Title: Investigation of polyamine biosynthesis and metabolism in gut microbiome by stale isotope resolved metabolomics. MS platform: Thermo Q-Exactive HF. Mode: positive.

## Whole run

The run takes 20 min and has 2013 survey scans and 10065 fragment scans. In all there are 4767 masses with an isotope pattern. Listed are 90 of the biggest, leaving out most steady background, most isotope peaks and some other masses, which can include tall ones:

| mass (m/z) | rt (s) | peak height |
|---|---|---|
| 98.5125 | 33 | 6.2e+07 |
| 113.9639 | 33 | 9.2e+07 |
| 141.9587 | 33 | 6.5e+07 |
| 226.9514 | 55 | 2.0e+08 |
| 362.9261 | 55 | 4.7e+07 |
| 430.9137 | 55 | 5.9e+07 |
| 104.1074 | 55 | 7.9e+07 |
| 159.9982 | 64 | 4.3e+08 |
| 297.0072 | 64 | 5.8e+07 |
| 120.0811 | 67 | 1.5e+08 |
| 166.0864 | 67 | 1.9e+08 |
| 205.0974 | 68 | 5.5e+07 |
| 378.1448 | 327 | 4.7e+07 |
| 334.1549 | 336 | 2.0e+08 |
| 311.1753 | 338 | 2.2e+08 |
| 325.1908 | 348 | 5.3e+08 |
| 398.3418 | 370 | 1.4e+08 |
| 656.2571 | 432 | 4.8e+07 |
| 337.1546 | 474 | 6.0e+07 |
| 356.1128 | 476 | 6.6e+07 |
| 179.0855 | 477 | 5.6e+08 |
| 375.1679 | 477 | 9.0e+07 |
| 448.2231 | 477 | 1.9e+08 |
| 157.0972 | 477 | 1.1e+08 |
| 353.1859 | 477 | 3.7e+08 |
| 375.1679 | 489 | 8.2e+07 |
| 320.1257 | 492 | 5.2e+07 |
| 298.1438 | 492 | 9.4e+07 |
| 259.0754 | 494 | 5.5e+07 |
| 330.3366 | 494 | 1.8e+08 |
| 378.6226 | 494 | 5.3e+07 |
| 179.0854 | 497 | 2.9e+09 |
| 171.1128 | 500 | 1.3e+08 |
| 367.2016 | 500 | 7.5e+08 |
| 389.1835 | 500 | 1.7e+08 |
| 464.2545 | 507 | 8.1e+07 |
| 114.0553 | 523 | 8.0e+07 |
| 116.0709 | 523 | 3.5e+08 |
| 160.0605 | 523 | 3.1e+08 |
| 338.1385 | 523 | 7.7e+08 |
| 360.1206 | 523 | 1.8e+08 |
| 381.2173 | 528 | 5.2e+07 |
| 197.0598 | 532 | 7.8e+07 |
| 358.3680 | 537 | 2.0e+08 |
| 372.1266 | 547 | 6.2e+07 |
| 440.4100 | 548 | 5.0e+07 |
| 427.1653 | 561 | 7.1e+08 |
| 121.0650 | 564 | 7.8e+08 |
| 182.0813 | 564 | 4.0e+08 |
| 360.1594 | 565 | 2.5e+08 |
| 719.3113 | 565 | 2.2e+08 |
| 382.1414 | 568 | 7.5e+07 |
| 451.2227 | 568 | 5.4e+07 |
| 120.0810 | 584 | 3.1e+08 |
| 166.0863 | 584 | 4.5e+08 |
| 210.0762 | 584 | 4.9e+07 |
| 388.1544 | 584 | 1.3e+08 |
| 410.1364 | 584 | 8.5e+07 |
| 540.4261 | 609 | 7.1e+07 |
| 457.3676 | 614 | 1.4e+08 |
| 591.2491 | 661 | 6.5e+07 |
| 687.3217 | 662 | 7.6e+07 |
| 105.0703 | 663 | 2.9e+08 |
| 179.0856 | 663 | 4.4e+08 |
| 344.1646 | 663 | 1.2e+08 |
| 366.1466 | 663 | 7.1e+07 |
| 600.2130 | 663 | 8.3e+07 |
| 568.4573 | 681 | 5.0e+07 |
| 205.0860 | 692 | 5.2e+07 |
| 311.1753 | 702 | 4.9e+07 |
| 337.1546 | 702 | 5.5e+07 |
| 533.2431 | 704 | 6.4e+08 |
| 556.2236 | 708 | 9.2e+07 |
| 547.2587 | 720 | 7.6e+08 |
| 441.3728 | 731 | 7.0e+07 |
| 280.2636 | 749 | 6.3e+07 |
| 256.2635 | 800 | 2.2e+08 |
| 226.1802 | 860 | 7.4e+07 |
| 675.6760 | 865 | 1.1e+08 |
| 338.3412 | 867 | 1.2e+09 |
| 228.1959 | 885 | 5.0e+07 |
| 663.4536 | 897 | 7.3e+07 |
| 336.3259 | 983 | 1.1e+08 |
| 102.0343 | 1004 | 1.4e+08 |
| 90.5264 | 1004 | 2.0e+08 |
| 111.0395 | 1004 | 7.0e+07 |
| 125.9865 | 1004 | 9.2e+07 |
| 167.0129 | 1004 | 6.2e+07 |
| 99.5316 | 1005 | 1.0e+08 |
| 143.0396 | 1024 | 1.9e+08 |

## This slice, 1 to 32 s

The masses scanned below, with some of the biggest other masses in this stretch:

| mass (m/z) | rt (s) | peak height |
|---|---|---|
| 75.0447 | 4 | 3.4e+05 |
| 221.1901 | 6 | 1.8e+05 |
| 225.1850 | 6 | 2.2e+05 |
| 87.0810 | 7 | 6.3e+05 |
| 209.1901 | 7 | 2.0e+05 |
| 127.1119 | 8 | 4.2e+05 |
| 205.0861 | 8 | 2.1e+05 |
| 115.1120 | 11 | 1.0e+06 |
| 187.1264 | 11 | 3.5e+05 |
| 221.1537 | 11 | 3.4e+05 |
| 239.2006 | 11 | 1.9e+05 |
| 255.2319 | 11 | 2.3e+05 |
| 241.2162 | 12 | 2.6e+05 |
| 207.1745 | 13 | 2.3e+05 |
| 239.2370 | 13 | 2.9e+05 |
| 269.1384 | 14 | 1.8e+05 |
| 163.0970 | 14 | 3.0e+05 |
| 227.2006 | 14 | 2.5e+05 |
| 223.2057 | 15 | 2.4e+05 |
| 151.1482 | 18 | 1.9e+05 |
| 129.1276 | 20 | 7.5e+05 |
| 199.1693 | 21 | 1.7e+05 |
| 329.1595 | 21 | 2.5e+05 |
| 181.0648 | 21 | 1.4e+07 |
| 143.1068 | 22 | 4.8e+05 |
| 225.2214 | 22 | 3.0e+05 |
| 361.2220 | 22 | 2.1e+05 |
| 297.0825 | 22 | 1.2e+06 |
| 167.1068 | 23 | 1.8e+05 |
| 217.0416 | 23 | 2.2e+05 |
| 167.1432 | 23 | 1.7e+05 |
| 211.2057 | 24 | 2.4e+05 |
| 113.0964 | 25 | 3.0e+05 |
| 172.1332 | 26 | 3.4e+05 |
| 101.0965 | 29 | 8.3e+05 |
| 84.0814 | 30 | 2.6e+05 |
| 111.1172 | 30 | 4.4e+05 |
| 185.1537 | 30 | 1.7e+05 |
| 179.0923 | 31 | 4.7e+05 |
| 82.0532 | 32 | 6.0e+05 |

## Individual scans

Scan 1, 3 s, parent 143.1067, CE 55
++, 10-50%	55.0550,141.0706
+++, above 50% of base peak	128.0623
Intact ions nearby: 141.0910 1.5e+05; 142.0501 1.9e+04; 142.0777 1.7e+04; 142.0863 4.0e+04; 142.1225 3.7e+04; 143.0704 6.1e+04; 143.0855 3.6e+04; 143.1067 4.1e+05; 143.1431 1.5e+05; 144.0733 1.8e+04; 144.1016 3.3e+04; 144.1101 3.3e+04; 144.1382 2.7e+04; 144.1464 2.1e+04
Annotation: C8H15O2+; most likely C8H14O2 as [M+H]+. No structure assigned. Much of the strong signal is not assigned to this ion.

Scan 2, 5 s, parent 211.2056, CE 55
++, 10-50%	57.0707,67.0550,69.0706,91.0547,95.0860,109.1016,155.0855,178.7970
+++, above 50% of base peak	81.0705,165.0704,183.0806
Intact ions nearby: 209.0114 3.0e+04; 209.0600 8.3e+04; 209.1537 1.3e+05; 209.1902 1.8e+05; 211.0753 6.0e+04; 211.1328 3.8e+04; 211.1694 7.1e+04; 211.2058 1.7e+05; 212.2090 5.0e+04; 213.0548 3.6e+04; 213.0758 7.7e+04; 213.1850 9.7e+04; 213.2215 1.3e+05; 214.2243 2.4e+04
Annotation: C14H27O+; most likely C14H26O as [M+H]+. No structure assigned.

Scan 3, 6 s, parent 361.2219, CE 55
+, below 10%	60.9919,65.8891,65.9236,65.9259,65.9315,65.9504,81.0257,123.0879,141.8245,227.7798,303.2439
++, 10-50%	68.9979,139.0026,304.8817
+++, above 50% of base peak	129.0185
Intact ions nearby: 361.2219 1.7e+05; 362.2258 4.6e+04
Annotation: [M+H]+ of C18H32O7; probably Tributyl citrate, CCCCOC(=O)CC(O)(CC(=O)OCCCC)C(=O)OCCCC or a near isomer. Confidence 0.88. Likely class: Carboxylic acids and derivatives.
Candidates for C18H32O7 [M+H]+, with the chance of each:
  Tributyl citrate, CCCCOC(=O)CC(O)(CC(=O)OCCCC)C(=O)OCCCC 0.39
  tris(2-methylpropyl) 2-hydroxypropane-1,2,3-tricarboxylate, CC(C)COC(=O)CC(O)(CC(=O)OCC(C)C)C(=O)OCC(C)C 0.09
  CCCCCOC(=O)CC(O)(CC(=O)OCC)C(=O)OCCCCC 0.04
  CCCCCOC(=O)CC(O)(CC(=O)OCCCCC)C(=O)OCC 0.03
  not listed 0.45
Assigned peaks:
  m/z 60.9919 CHO3+
  m/z 68.9979 C3HO2+
  m/z 129.0185 C5H5O4+

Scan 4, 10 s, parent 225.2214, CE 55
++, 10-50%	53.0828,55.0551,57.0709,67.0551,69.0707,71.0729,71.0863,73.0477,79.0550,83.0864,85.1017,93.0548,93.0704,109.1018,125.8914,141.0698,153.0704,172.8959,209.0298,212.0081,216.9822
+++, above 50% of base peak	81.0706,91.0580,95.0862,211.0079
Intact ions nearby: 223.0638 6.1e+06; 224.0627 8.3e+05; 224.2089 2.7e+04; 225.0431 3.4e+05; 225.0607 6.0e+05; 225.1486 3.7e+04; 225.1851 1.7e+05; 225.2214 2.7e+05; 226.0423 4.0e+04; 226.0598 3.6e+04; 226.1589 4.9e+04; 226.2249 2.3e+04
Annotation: C15H29O+; most likely C15H28O as [M+H]+. No structure assigned. Confidence 0.88. The spectrum may be mixed.
Assigned peaks:
  m/z 55.0551 C4H7+ loss of C11H22O
  m/z 57.0709 C4H9+ loss of C11H20O
  m/z 67.0551 C5H7+ loss of C10H22O
  m/z 69.0707 C5H9+ loss of C10H20O
  m/z 71.0863 C5H11+ loss of C10H18O
  m/z 79.0550 C6H7+
  m/z 81.0706 C6H9+ loss of C9H20O
  m/z 83.0864 C6H11+ loss of C9H18O
  m/z 85.1017 C6H13+ loss of C9H16O
  m/z 93.0704 C7H9+
  m/z 95.0862 C7H11+ loss of C8H18O
  m/z 109.1018 C8H13+ loss of C7H16O

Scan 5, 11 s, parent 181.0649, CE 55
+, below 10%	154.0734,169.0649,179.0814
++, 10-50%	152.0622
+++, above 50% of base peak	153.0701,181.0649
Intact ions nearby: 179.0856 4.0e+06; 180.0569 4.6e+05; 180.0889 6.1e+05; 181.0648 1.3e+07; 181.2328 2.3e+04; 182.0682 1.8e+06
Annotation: Composition C13H9O+; not identified further. Confidence 1.00.
Assigned peaks:
  m/z 152.0622 C12H8+•
  m/z 153.0701 C12H9+ loss of CO
  m/z 181.0649 C13H9O+ (precursor)

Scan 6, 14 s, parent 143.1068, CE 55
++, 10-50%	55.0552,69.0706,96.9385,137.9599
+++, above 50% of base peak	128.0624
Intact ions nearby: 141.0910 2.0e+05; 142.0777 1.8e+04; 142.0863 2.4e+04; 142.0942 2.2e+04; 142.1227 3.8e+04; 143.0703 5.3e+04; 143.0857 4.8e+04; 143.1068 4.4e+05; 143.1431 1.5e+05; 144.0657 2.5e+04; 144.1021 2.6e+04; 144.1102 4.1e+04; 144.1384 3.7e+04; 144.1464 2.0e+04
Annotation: Composition C8H15O2+; not identified further. Much of the strong signal is not assigned to this ion.

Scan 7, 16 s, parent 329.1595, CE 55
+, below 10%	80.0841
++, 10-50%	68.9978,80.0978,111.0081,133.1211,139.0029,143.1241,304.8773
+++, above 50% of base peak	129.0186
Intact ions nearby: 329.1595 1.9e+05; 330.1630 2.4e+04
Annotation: Composition C16H25O7+; not identified further. Confidence 0.99.
Candidates for C16H26O8 [M+H-H2O]+, with the chance of each:
  CCCCCCCCOC(=O)CC(O)(CC(=O)OC(C)=O)C(=O)O 0.10
  CCCCOC(=O)CC(O)(CC(=O)OCCCC)C(=O)OC(C)=O 0.09
  CCCCOC(=O)CC(O)(CC(=O)OC(C)=O)C(=O)OCCCC 0.09
  3-acetyloxycarbonyl-3-hydroxy-5-octoxy-5-oxopentanoic acid, CCCCCCCCOC(=O)CC(O)(CC(=O)O)C(=O)OC(C)=O 0.05
  CCCCC(CC)COC(=O)CC(O)(CC(=O)OC(C)=O)C(=O)O 0.05
  not listed 0.62
Assigned peaks:
  m/z 68.9978 C3HO2+
  m/z 111.0081 C5H3O3+
  m/z 129.0186 C5H5O4+

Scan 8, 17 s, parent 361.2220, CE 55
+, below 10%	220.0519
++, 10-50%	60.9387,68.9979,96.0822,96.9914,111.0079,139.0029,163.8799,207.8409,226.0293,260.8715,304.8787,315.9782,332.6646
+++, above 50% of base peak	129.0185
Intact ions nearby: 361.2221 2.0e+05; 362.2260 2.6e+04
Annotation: [M+H]+ of C18H32O7: Tributyl citrate, CCCCOC(=O)CC(O)(CC(=O)OCCCC)C(=O)OCCCC, or an isomer much like it. Confidence 0.98.
Candidates for C18H32O7 [M+H]+, with the chance of each:
  Tributyl citrate, CCCCOC(=O)CC(O)(CC(=O)OCCCC)C(=O)OCCCC 0.47
  tris(2-methylpropyl) 2-hydroxypropane-1,2,3-tricarboxylate, CC(C)COC(=O)CC(O)(CC(=O)OCC(C)C)C(=O)OCC(C)C 0.08
  not listed 0.45
Assigned peaks:
  m/z 68.9979 C3HO2+
  m/z 111.0079 C5H3O3+
  m/z 129.0185 C5H5O4+

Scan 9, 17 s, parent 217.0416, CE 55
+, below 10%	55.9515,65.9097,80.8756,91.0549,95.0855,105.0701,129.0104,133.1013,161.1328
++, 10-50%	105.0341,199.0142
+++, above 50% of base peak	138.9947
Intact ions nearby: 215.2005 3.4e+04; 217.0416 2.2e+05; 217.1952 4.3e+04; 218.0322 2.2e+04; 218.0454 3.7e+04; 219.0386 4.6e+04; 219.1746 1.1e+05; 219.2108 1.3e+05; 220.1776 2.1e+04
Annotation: C13H10ClO+; most likely C13H9ClO as [M+H]+. No structure assigned. Confidence 0.97. Likely class: Benzene and substituted derivatives.
Candidates for C13H9ClO [M+H]+, with the chance of each:
  4-Chlorobenzophenone, O=C(c1ccccc1)c1ccc(Cl)cc1 0.27
  (3-chlorophenyl)-phenylmethanone, O=C(c1ccccc1)c1cccc(Cl)c1 0.10
  2-Chlorobenzophenone, O=C(c1ccccc1)c1ccccc1Cl 0.09
  not listed 0.54
Assigned peaks:
  m/z 91.0549 C7H7+ loss of C6H3ClO
  m/z 105.0341 C7H5O+ loss of C6H5Cl
  m/z 129.0104 C6H6ClO+ loss of C7H4
  m/z 138.9947 C7H4ClO+ loss of C6H6

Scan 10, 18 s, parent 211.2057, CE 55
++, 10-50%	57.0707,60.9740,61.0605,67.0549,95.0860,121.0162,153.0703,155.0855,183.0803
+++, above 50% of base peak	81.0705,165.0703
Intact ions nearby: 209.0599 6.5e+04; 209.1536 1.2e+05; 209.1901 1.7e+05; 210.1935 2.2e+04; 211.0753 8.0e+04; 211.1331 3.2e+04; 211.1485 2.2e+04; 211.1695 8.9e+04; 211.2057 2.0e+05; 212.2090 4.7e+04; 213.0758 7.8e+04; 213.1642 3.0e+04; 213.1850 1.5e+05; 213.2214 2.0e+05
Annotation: C14H27O+; most likely C14H26O as [M+H]+. No structure assigned. Much of the strong signal is not assigned to this ion. The spectrum may be mixed.

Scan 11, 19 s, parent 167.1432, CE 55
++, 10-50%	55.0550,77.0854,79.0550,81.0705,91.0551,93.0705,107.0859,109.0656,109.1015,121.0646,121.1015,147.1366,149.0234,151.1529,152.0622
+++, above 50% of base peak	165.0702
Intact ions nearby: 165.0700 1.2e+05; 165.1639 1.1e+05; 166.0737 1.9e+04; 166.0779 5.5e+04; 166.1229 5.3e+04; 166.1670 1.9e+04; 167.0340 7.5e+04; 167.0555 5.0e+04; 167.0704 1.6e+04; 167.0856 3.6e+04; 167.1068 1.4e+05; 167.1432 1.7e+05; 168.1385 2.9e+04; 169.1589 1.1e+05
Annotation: Composition C11H19O+; not identified further. Confidence 0.99. The spectrum may be mixed.
Assigned peaks:
  m/z 55.0550 C4H7+ loss of C7H12O
  m/z 79.0550 C6H7+ loss of C5H12O
  m/z 81.0705 C6H9+ loss of C5H10O
  m/z 91.0551 C7H7+
  m/z 93.0705 C7H9+ loss of C4H10O
  m/z 107.0859 C8H11+ loss of C3H8O
  m/z 109.0656 C7H9O+ loss of C4H10
  m/z 109.1015 C8H13+ loss of C3H6O
  m/z 121.1015 C9H13+ loss of C2H6O

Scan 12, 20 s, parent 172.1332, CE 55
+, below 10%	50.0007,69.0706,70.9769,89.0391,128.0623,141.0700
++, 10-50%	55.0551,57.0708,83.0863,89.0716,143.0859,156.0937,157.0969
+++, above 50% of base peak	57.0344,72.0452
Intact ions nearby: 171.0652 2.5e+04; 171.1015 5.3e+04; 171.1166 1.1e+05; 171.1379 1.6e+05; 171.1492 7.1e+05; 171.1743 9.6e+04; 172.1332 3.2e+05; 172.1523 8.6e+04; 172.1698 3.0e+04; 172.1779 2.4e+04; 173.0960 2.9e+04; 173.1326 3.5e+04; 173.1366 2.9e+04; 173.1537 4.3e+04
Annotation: C9H18NO2+; most likely C9H17NO2 as [M+H]+. No structure assigned. Confidence 0.71.
Assigned peaks:
  m/z 55.0551 C4H7+ loss of C5H11NO2
  m/z 57.0344 C3H5O+ loss of C6H13NO
  m/z 57.0708 C4H9+ loss of C5H9NO2
  m/z 69.0706 C5H9+ loss of C4H9NO2
  m/z 72.0452 C3H6NO+ loss of C6H12O
  m/z 83.0863 C6H11+ loss of C3H7NO2
  m/z 89.0391 C7H5+

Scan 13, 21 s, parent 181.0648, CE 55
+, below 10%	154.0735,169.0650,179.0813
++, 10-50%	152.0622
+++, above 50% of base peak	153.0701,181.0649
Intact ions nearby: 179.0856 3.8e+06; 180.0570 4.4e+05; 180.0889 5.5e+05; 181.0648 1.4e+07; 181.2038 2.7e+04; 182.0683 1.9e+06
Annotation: Composition C13H9O+; not identified further. Confidence 1.00.
Assigned peaks:
  m/z 152.0622 C12H8+•
  m/z 153.0701 C12H9+ loss of CO
  m/z 181.0649 C13H9O+ (precursor)

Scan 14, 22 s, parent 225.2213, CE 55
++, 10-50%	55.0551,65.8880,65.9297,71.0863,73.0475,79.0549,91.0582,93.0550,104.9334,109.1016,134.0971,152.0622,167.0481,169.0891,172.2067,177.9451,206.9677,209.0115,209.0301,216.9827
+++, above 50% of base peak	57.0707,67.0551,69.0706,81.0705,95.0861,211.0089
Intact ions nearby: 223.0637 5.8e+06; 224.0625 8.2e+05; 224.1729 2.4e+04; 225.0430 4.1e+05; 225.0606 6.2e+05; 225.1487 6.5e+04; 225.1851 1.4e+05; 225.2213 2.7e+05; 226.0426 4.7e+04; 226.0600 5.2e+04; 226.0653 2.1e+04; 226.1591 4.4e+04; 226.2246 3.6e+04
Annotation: Ion formula probably C15H29O+. The spectrum may be mixed.

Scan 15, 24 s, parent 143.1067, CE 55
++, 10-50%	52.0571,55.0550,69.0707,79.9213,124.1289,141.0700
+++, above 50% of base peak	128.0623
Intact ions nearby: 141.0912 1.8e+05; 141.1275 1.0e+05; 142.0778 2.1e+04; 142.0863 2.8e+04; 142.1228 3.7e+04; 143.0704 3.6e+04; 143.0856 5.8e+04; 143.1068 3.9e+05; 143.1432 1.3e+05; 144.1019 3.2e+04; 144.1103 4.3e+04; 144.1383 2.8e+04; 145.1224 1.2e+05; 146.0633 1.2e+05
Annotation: C8H15O2+; most likely C8H14O2 as [M+H]+. No structure assigned. Much of the strong signal is not assigned to this ion.

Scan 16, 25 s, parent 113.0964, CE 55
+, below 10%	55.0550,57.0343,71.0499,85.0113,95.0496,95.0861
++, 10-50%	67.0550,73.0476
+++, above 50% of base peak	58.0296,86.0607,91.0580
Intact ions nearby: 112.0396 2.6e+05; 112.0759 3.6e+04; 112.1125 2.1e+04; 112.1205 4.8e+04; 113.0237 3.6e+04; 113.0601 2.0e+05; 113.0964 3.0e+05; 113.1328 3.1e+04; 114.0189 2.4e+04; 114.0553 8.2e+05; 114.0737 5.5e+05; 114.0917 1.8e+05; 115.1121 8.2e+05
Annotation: Ion formula probably C7H13O+. The call may need more than this one scan. Much of the strong signal is not assigned to this ion.

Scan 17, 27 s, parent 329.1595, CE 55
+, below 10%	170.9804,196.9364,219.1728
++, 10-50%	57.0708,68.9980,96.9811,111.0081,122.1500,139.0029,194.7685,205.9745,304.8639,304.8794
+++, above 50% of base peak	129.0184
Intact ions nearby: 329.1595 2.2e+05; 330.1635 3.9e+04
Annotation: Candidate ion formulas, none certain: C16H25O7+ 0.45. Small ions: 111.0081 C5H3O3+.

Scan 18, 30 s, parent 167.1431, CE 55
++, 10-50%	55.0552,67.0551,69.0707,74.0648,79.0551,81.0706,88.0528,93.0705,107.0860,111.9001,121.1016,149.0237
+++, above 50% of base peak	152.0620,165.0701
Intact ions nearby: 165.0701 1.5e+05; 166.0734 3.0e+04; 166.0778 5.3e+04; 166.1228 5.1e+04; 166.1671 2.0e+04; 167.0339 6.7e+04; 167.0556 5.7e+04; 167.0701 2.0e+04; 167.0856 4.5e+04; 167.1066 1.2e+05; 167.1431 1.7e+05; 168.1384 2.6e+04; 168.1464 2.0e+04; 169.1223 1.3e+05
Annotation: Composition C11H19O+; not identified further. The spectrum may be mixed.

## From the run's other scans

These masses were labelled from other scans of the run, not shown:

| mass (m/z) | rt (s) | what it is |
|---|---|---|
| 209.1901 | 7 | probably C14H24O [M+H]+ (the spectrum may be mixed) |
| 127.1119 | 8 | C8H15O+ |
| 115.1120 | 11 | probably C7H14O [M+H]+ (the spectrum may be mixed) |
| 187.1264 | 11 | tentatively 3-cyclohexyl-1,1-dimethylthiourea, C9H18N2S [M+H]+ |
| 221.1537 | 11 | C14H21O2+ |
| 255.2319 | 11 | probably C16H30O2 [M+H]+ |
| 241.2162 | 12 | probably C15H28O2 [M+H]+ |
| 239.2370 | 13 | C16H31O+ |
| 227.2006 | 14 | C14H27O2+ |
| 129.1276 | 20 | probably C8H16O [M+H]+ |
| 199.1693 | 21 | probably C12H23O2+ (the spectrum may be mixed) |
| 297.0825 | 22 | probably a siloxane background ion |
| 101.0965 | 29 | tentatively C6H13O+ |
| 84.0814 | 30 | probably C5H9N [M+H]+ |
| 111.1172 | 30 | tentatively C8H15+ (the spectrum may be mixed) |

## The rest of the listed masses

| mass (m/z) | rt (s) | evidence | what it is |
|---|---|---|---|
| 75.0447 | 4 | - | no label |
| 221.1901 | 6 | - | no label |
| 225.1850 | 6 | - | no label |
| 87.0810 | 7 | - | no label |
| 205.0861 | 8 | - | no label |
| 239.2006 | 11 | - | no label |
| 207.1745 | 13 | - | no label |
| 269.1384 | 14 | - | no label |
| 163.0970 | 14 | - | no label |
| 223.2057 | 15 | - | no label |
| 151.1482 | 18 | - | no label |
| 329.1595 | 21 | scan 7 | C16H25O7+ |
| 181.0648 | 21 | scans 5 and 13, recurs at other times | C13H9O+ (perhaps background, or a peak's tail) |
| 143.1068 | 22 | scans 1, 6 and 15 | probably C8H14O2 [M+H]+ (the spectrum may be mixed) |
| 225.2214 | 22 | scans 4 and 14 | probably C15H28O [M+H]+ (the spectrum may be mixed) |
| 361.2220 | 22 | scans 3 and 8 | likely Tributyl citrate or an isomer, C18H32O7 [M+H]+, usually a lab contaminant |
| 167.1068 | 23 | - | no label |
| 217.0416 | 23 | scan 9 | probably C13H9ClO [M+H]+ |
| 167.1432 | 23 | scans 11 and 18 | C11H19O+ (the spectrum may be mixed) |
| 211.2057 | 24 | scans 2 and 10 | probably C14H26O [M+H]+ |
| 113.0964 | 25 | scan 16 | tentatively C7H13O+ (the spectrum may be mixed) |
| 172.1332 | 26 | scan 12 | probably C9H17NO2 [M+H]+ |
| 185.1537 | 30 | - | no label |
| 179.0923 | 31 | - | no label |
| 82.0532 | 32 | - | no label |